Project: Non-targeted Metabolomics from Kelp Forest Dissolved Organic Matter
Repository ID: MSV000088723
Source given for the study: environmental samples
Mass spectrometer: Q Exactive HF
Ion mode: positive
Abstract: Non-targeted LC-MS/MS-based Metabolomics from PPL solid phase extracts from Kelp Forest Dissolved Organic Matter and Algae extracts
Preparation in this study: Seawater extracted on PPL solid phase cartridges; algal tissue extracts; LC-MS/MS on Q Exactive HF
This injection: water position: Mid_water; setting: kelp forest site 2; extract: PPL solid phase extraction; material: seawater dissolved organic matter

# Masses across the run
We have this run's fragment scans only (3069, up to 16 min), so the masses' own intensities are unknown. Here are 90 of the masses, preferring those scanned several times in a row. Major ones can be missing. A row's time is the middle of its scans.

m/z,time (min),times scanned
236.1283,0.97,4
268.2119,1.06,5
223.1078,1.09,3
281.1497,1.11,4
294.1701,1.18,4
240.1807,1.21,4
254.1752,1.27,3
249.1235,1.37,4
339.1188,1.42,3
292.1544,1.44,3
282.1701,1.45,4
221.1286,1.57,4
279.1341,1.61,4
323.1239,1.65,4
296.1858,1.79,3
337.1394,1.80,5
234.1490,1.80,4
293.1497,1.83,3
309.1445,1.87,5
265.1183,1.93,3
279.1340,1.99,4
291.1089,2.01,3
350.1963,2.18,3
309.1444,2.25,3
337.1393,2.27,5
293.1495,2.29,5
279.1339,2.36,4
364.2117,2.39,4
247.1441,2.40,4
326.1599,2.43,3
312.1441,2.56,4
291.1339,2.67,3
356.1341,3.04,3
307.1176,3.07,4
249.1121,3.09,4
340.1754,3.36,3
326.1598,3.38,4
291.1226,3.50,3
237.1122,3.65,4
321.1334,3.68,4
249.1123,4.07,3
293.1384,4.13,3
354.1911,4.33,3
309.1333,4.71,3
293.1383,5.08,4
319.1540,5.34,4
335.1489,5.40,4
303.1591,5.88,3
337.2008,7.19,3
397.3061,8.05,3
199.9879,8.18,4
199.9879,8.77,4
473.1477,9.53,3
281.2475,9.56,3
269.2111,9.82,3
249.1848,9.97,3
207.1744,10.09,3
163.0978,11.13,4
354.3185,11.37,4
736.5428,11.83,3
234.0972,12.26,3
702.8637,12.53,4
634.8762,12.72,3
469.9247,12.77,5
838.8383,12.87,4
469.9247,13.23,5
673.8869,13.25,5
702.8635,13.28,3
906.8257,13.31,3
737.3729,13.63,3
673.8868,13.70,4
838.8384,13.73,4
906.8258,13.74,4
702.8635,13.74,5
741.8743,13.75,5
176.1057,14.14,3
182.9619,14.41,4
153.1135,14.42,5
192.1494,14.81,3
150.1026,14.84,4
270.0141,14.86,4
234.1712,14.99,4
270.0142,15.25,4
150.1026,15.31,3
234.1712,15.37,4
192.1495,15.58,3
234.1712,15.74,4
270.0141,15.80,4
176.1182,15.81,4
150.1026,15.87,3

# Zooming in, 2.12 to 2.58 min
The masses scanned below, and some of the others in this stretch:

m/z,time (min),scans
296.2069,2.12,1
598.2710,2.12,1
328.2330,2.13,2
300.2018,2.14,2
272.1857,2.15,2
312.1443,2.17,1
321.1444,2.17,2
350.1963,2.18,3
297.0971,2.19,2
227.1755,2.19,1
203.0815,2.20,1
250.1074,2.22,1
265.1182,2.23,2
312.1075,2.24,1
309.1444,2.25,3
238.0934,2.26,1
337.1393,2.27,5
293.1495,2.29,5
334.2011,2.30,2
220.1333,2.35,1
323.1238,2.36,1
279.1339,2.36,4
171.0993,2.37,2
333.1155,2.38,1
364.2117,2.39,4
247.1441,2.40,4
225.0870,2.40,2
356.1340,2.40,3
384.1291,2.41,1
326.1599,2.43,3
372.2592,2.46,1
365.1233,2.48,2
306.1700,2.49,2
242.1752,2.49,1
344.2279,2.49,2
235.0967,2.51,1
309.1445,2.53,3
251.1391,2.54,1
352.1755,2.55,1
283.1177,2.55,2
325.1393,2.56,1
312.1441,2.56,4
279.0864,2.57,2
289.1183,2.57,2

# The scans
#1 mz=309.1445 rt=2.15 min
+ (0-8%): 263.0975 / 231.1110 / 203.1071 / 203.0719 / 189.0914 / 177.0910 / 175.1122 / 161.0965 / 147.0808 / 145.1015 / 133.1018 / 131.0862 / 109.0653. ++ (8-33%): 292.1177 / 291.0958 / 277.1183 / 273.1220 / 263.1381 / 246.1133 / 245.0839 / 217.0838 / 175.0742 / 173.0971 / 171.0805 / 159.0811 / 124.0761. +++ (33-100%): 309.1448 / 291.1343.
Likely formula C15H20N2O5 ([M+H]+, ion C15H21N2O5+).
Assigned peaks: m/z 109.0653 C7H9O+; m/z 124.0761 C7H10NO+ (C8H11NO4 lost); m/z 131.0862 C10H11+ (C5H10N2O5 lost); m/z 133.1018 C10H13+ (C5H8N2O5 lost); m/z 145.1015 C11H13+ (C4H8N2O5 lost); m/z 147.0808 C10H11O+ (C5H10N2O4 lost); m/z 159.0811 C11H11O+ (C4H10N2O4 lost); m/z 161.0965 C11H13O+ (C4H8N2O4 lost); m/z 171.0805 C12H11O+ (C3H10N2O4 lost); m/z 173.0971 C12H13O+ (C3H8N2O4 lost); m/z 175.1122 C12H15O+ (C3H6N2O4 lost); m/z 177.0910 C11H13O2+ (C4H8N2O3 lost); m/z 189.0914 C12H13O2+ (C3H8N2O3 lost); m/z 203.1071 C13H15O2+ (C2H6N2O3 lost); m/z 246.1133 C14H16NO3+ (CH5NO2 lost); m/z 277.1183 C14H17N2O4+ (CH4O lost); m/z 291.1343 C15H19N2O4+ (H2O lost); m/z 309.1448 C15H21N2O5+ precursor

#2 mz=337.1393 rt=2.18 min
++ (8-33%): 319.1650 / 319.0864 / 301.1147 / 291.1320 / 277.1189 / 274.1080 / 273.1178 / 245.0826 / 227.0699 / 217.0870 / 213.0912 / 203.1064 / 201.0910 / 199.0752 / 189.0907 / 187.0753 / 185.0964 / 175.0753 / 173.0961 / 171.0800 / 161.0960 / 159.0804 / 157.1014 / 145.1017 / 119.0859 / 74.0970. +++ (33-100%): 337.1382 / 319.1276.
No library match. No confident formula. Mass differences fit C2H4O2 to 277.1189. By mass alone: 173.0961 C12H13O+, 159.0804 C11H11O+, 157.1014 C12H13+, 145.1017 C11H13+, 119.0859 C9H11+, 74.0970 C4H12N+.

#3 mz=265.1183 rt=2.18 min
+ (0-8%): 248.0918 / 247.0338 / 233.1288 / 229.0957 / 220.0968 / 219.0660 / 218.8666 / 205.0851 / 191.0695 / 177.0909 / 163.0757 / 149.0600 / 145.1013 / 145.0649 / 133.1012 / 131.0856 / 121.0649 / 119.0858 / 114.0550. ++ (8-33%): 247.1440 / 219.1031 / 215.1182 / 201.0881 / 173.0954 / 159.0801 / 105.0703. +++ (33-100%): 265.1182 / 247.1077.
Likely formula C13H16N2O4 ([M+H]+, ion C13H17N2O4+).
Assigned peaks: m/z 105.0703 C8H9+ (C5H8N2O4 lost); m/z 114.0550 C5H8NO2+ (C8H9NO2 lost); m/z 119.0858 C9H11+ (C4H6N2O4 lost); m/z 121.0649 C8H9O+ (C5H8N2O3 lost); m/z 131.0856 C10H11+ (C3H6N2O4 lost); m/z 133.1012 C10H13+ (C3H4N2O4 lost); m/z 145.0649 C10H9O+ (C3H8N2O3 lost); m/z 145.1013 C11H13+ (C2H4N2O4 lost); m/z 149.0600 C9H9O2+ (C4H8N2O2 lost); m/z 159.0801 C11H11O+ (C2H6N2O3 lost); m/z 163.0757 C10H11O2+ (C3H6N2O2 lost); m/z 177.0909 C11H13O2+ (C2H4N2O2 lost); m/z 201.0881 C8H13N2O4+ (C5H4 lost); m/z 219.0660 C12H11O4+ (CH6N2 lost); m/z 220.0968 C12H14NO3+ (CH3NO lost); m/z 247.1077 C13H15N2O3+ (H2O lost); m/z 248.0918 C13H14NO4+ (NH3 lost); m/z 265.1182 C13H17N2O4+ precursor

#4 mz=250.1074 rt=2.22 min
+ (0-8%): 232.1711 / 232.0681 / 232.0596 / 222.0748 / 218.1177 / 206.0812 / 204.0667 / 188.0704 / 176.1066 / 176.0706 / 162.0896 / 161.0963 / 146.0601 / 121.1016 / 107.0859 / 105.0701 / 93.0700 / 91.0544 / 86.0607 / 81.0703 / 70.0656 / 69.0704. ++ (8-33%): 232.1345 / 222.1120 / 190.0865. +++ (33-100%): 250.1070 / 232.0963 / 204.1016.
Ion formula C13H16NO4+; adduct and structure open.

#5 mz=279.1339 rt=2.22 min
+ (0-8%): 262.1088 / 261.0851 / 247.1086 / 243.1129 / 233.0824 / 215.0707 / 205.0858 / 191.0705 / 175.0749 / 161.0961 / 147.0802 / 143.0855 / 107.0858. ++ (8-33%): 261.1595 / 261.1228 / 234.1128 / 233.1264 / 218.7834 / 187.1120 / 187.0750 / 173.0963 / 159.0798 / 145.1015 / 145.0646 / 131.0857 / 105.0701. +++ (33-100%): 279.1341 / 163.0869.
Best ion formula, uncertain: C14H19N2O4+.
Assigned peaks: m/z 105.0701 C8H9+ (C6H10N2O4 lost); m/z 107.0858 C8H11+ (C6H8N2O4 lost); m/z 131.0857 C10H11+ (C4H8N2O4 lost); m/z 143.0855 C11H11+ (C3H8N2O4 lost); m/z 145.0646 C10H9O+ (C4H10N2O3 lost); m/z 145.1015 C11H13+ (C3H6N2O4 lost); m/z 147.0802 C10H11O+ (C4H8N2O3 lost); m/z 161.0961 C11H13O+ (C3H6N2O3 lost); m/z 163.0869 C9H11N2O+ (C5H8O3 lost); m/z 173.0963 C12H13O+ (C2H6N2O3 lost); m/z 175.0749 C11H11O2+ (C3H8N2O2 lost); m/z 187.0750 C12H11O2+ (C2H8N2O2 lost); m/z 187.1120 C13H15O+ (CH4N2O3 lost); m/z 191.0705 C11H11O3+ (C3H8N2O lost); m/z 205.0858 C12H13O3+ (C2H6N2O lost); m/z 215.0707 C13H11O3+; m/z 233.0824 C13H13O4+ (CH6N2 lost); m/z 234.1128 C13H16NO3+ (CH3NO lost); m/z 243.1129 C14H15N2O2+ (2 H2O lost); m/z 247.1086 C13H15N2O3+ (CH4O lost); m/z 262.1088 C14H16NO4+ (NH3 lost); m/z 279.1341 C14H19N2O4+ precursor

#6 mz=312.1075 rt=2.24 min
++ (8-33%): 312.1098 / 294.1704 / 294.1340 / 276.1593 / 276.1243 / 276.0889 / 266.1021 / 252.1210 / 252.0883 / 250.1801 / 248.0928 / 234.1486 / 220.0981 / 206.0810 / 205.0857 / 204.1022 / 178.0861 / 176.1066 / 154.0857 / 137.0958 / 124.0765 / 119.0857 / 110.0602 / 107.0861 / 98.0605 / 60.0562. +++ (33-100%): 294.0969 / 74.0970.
Best ion formula, uncertain: C14H18NO7+.
Assigned peaks: m/z 74.0970 C4H12N+; m/z 98.0605 C5H8NO+; m/z 107.0861 C8H11+; m/z 110.0602 C6H8NO+; m/z 119.0857 C9H11+ (C5H7NO7 lost); m/z 124.0765 C7H10NO+ (C7H8O6 lost); m/z 137.0958 C9H13O+ (C5H5NO6 lost); m/z 154.0857 C8H12NO2+ (C6H6O5 lost); m/z 176.1066 C11H14NO+ (C3H4O6 lost); m/z 178.0861 C10H12NO2+ (C4H6O5 lost); m/z 204.1022 C12H14NO2+ (C2H4O5 lost); m/z 205.0857 C12H13O3+ (C2H5NO4 lost); m/z 206.0810 C11H12NO3+ (C3H6O4 lost); m/z 220.0981 C12H14NO3+ (C2H4O4 lost); m/z 248.0928 C13H14NO4+ (CH2O2 + H2O lost); m/z 252.0883 C12H14NO5+ (C2H4O2 lost); m/z 266.1021 C13H16NO5+ (CH2O2 lost); m/z 312.1098 C14H18NO7+ precursor

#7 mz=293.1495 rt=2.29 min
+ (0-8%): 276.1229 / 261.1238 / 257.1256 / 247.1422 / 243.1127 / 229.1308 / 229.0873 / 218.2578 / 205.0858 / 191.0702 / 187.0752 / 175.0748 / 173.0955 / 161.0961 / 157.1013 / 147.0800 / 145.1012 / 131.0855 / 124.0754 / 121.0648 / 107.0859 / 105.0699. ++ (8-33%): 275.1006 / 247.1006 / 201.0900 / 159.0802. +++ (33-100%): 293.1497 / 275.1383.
Best ion formula, uncertain: C15H21N2O4+.

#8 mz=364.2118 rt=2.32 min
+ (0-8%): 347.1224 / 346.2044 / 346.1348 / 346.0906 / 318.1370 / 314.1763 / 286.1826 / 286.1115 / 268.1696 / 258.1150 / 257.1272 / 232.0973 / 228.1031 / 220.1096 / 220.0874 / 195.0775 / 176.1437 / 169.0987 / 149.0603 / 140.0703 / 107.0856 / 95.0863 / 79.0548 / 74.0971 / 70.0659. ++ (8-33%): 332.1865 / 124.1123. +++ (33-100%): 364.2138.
Likely formula C20H29NO5 ([M+H]+, ion C20H30NO5+).
Assigned peaks: m/z 70.0659 C4H8N+; m/z 74.0971 C4H12N+; m/z 79.0548 C6H7+; m/z 95.0863 C7H11+; m/z 107.0856 C8H11+; m/z 124.1123 C8H14N+; m/z 140.0703 C7H10NO2+; m/z 149.0603 C9H9O2+; m/z 176.1437 C12H18N+ (C8H12O5 lost); m/z 220.1096 C13H16O3+•; m/z 232.0973 C13H14NO3+ (C7H16O2 lost); m/z 268.1696 C18H22NO+; m/z 314.1763 C19H24NO3+; m/z 332.1865 C19H26NO4+ (CH4O lost); m/z 364.2138 C20H30NO5+ precursor

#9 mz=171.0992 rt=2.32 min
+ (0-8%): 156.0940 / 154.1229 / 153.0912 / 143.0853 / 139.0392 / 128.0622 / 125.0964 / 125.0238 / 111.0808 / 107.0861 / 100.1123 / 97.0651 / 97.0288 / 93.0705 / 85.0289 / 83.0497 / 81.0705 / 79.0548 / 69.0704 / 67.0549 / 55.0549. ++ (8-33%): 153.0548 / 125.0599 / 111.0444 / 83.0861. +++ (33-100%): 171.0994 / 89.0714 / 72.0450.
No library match. No confident formula. By mass alone: 125.0599 C7H9O2+, 111.0444 C6H7O2+, 97.0651 C6H9O+.

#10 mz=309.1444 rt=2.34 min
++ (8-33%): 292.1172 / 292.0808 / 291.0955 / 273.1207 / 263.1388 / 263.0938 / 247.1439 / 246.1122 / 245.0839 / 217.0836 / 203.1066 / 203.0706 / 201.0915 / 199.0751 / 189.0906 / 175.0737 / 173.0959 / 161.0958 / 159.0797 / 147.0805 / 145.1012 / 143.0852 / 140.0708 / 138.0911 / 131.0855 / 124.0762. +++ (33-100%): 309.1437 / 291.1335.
Ion formula C15H21N2O5+; adduct and structure open.
Assigned peaks: m/z 124.0762 C7H10NO+ (C8H11NO4 lost); m/z 131.0855 C10H11+ (C5H10N2O5 lost); m/z 138.0911 C8H12NO+ (C7H9NO4 lost); m/z 140.0708 C7H10NO2+ (C8H11NO3 lost); m/z 143.0852 C11H11+ (C4H10N2O5 lost); m/z 145.1012 C11H13+ (C4H8N2O5 lost); m/z 147.0805 C10H11O+ (C5H10N2O4 lost); m/z 161.0958 C11H13O+ (C4H8N2O4 lost); m/z 173.0959 C12H13O+ (C3H8N2O4 lost); m/z 189.0906 C12H13O2+ (C3H8N2O3 lost); m/z 199.0751 C13H11O2+; m/z 201.0915 C13H13O2+ (C2H8N2O3 lost); m/z 203.0706 C12H11O3+ (C3H10N2O2 lost); m/z 203.1066 C13H15O2+ (C2H6N2O3 lost); m/z 246.1122 C14H16NO3+ (CH5NO2 lost); m/z 247.1439 C14H19N2O2+ (CH2O3 lost); m/z 263.1388 C14H19N2O3+ (CH2O2 lost); m/z 309.1437 C15H21N2O5+ precursor

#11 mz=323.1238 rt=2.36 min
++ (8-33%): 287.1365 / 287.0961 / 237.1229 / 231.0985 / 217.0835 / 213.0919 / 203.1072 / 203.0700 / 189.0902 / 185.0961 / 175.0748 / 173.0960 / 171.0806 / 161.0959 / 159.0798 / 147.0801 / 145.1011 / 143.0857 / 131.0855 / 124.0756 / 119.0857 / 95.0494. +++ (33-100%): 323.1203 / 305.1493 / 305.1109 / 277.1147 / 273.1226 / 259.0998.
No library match. No confident formula. Mass differences fit C3H2O3 to 237.1229. By mass alone: 171.0806 C12H11O+, 143.0857 C11H11+, 131.0855 C10H11+, 119.0857 C9H11+, 95.0494 C6H7O+.

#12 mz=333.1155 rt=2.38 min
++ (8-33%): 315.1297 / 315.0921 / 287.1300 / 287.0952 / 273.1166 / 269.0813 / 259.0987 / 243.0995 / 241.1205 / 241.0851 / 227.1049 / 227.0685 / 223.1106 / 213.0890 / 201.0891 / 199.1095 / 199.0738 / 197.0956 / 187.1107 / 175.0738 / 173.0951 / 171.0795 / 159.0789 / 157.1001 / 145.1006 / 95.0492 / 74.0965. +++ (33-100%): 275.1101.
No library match. No confident formula. By mass alone: 95.0492 C6H7O+, 74.0965 C4H12N+.

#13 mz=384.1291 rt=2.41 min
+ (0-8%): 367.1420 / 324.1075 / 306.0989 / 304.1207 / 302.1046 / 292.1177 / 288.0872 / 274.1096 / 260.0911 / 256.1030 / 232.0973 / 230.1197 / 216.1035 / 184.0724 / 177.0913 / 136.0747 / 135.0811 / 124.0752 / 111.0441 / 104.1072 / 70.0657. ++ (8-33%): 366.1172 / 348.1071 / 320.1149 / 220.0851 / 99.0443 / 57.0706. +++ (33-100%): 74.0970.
Best ion formula, uncertain: C17H22NO9+.
Assigned peaks: m/z 57.0706 C4H9+; m/z 70.0657 C4H8N+; m/z 74.0970 C4H12N+; m/z 99.0443 C5H7O2+; m/z 104.1072 C5H14NO+; m/z 111.0441 C6H7O2+; m/z 124.0752 C7H10NO+; m/z 135.0811 C9H11O+; m/z 177.0913 C11H13O2+; m/z 216.1035 C13H14NO2+ (C4H8O7 lost); m/z 232.0973 C13H14NO3+ (C4H8O6 lost); m/z 288.0872 C15H14NO5+; m/z 306.0989 C15H16NO6+ (C2H6O3 lost)

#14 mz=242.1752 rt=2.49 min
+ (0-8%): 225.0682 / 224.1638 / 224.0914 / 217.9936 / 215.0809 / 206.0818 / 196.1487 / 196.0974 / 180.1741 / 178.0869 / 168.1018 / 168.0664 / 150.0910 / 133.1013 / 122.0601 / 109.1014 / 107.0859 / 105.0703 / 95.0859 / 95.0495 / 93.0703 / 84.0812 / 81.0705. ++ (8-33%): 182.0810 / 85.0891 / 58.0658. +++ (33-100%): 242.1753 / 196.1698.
Likely formula C13H23NO3 ([M+H]+, ion C13H24NO3+).
Assigned peaks: m/z 58.0658 C3H8N+ (C10H16O3 lost); m/z 84.0812 C5H10N+ (C8H14O3 lost); m/z 93.0703 C7H9+ (C6H15NO3 lost); m/z 107.0859 C8H11+ (C5H13NO3 lost); m/z 168.1018 C9H14NO2+ (C4H10O lost); m/z 196.1698 C12H22NO+ (CH2O2 lost); m/z 242.1753 C13H24NO3+ precursor

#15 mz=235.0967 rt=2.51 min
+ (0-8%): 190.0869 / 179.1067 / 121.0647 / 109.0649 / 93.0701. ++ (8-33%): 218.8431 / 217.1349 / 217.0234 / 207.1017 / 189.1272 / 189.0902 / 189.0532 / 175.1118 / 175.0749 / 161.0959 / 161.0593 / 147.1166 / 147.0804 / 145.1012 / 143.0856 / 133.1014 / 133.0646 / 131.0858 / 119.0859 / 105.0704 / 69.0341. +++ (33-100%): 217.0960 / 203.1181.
Ion formula C13H15O4+; adduct and structure open.

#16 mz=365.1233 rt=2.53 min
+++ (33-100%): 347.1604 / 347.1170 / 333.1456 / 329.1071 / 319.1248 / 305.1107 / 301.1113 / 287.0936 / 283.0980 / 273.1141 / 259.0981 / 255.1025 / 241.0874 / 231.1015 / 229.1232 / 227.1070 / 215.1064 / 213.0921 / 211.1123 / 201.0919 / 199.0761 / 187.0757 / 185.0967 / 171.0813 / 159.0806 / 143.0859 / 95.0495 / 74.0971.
Likely formula C18H20O8 ([M+H]+, ion C18H21O8+).
Structure candidates for C18H20O8 [M+H]+, most likely first: CC(O)C1OC(=O)C=C2C3(C)C4OC4C(O)C4(C)C(=O)OC(C43)C3OC213: 0.10; not listed: 0.90
Assigned peaks: m/z 95.0495 C6H7O+; m/z 143.0859 C11H11+; m/z 159.0806 C11H11O+; m/z 171.0813 C12H11O+ (C6H10O7 lost); m/z 185.0967 C13H13O+ (C5H8O7 lost); m/z 187.0757 C12H11O2+ (C6H10O6 lost); m/z 199.0761 C13H11O2+ (C5H10O6 lost); m/z 201.0919 C13H13O2+ (C5H8O6 lost); m/z 211.1123 C15H15O+ (C3H6O7 lost); m/z 213.0921 C14H13O2+ (C4H8O6 lost); m/z 215.1064 C14H15O2+ (C4H6O6 lost); m/z 227.1070 C15H15O2+ (C3H6O6 lost); m/z 229.1232 C15H17O2+ (C3H4O6 lost); m/z 231.1015 C14H15O3+ (C4H6O5 lost); m/z 241.0874 C15H13O3+ (C3H8O5 lost); m/z 255.1025 C16H15O3+ (C2H6O5 lost); m/z 259.0981 C15H15O4+ (C3H6O4 lost); m/z 283.0980 C17H15O4+

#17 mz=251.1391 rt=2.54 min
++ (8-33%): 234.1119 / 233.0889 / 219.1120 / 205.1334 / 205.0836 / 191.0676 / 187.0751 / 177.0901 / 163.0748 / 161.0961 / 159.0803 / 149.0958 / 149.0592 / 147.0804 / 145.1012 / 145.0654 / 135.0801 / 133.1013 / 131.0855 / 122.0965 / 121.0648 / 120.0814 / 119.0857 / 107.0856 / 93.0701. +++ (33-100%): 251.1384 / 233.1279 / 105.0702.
Likely formula C13H18N2O3 ([M+H]+, ion C13H19N2O3+).
Structure candidates for C13H18N2O3 [M+H]+, most likely first: Heptabarb, CCC1(C2=CCCCCC2)C(=O)NC(=O)NC1=O: 0.13; 4-amino-5-oxo-5-(2-phenylethylamino)pentanoic acid, NC(CCC(=O)O)C(=O)NCCc1ccccc1 (in silico): 0.05; 5-amino-5-oxo-2-(2-phenylethylamino)pentanoic acid, NC(=O)CCC(NCCc1ccccc1)C(=O)O: 0.04; not listed: 0.78
Assigned peaks: m/z 93.0701 C7H9+ (C6H10N2O3 lost); m/z 105.0702 C8H9+ (C5H10N2O3 lost); m/z 107.0856 C8H11+ (C5H8N2O3 lost); m/z 119.0857 C9H11+ (C4H8N2O3 lost); m/z 120.0814 C8H10N+ (C5H9NO3 lost); m/z 121.0648 C8H9O+ (C5H10N2O2 lost); m/z 122.0965 C8H12N+ (C5H7NO3 lost); m/z 131.0855 C10H11+ (C3H8N2O3 lost); m/z 133.1013 C10H13+ (C3H6N2O3 lost); m/z 135.0801 C9H11O+ (C4H8N2O2 lost); m/z 145.0654 C10H9O+ (C3H10N2O2 lost); m/z 145.1012 C11H13+ (C2H6N2O3 lost); m/z 147.0804 C10H11O+ (C3H8N2O2 lost); m/z 149.0592 C9H9O2+ (C4H10N2O lost); m/z 149.0958 C10H13O+ (C3H6N2O2 lost); m/z 159.0803 C11H11O+ (C2H8N2O2 lost); m/z 161.0961 C11H13O+ (C2H6N2O2 lost); m/z 187.0751 C12H11O2+; m/z 205.1334 C12H17N2O+ (CH2O2 lost); m/z 251.1384 C13H19N2O3+ precursor

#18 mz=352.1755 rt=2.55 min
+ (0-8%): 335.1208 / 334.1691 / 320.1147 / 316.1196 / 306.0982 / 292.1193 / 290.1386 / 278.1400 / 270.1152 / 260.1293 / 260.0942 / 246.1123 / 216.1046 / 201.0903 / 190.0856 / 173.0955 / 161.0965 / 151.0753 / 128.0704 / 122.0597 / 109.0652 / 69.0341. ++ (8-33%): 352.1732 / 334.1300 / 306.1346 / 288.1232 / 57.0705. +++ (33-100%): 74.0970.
Best ion formula, uncertain: C18H26NO6+. This scan alone may not settle the call.
Structure candidates for C18H25NO6 [M+H]+, most likely first: Retrorsine, CC=C1CC(C)C(O)(CO)C(=O)OCC2=CCN3CCC(OC1=O)C23: 0.08; Anacrotine, CC=C1CC(C)C(C)(O)C(=O)OCC2=CCN3CC(O)C(OC1=O)C23: 0.06; Senecionine N-oxide, CC=C1CC(C)C(C)(O)C(=O)OCC2=CC[N+]3([O-])CCC(OC1=O)C23: 0.03; CCCN1c2cc(OC)c(OC)cc2C(O)=C(CC(=O)OCC)C1O: 0.03; not listed: 0.80
Assigned peaks: m/z 57.0705 C4H9+; m/z 69.0341 C4H5O+; m/z 74.0970 C4H12N+; m/z 109.0652 C7H9O+; m/z 122.0597 C7H8NO+; m/z 128.0704 C6H10NO2+; m/z 151.0753 C9H11O2+; m/z 161.0965 C11H13O+ (C7H13NO5 lost); m/z 246.1123 C14H16NO3+ (C4H10O3 lost); m/z 260.1293 C15H18NO3+ (C3H8O3 lost); m/z 278.1400 C15H20NO4+ (C3H6O2 lost); m/z 288.1232 C16H18NO4+; m/z 290.1386 C16H20NO4+ (C2H6O2 lost); m/z 292.1193 C15H18NO5+ (C3H8O lost); m/z 306.1346 C16H20NO5+ (C2H6O lost); m/z 352.1732 C18H26NO6+ precursor

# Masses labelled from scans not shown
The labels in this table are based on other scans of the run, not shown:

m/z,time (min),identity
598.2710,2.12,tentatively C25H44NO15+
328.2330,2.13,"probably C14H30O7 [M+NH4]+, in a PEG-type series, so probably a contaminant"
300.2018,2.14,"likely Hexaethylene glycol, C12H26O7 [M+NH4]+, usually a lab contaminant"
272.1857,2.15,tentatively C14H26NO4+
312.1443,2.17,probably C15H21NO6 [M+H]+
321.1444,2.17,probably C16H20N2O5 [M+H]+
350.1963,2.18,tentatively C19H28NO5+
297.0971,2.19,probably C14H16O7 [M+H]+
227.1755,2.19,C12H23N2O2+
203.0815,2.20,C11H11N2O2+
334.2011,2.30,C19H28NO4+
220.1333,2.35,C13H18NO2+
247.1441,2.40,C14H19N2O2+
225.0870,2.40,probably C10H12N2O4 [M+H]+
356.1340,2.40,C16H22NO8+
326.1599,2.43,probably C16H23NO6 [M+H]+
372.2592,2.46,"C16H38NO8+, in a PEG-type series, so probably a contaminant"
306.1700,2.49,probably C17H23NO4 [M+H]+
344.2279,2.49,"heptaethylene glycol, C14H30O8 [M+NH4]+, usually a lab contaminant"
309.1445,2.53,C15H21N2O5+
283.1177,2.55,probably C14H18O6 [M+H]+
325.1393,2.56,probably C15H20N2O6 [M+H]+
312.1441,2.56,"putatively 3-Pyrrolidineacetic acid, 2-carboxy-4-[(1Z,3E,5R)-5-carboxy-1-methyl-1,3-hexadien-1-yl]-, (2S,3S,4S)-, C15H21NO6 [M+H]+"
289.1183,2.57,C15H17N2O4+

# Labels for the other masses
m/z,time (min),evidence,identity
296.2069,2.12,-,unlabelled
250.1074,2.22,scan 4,probably C13H16NO4+
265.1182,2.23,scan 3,probably C13H16N2O4 [M+H]+
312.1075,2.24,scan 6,tentatively C14H18NO7+
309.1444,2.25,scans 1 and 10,probably C15H20N2O5 [M+H]+
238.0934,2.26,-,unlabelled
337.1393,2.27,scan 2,unlabelled
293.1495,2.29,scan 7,tentatively C15H21N2O4+
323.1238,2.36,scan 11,unlabelled
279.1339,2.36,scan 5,tentatively C14H19N2O4+
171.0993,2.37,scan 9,unlabelled
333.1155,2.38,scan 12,unlabelled
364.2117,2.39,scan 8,probably C20H29NO5 [M+H]+
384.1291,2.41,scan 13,tentatively C17H22NO9+
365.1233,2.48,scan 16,probably C18H20O8 [M+H]+
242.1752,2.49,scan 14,probably C13H23NO3 [M+H]+
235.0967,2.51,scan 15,probably C13H15O4+
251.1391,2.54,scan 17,probably C13H18N2O3 [M+H]+
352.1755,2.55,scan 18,tentatively C18H26NO6+
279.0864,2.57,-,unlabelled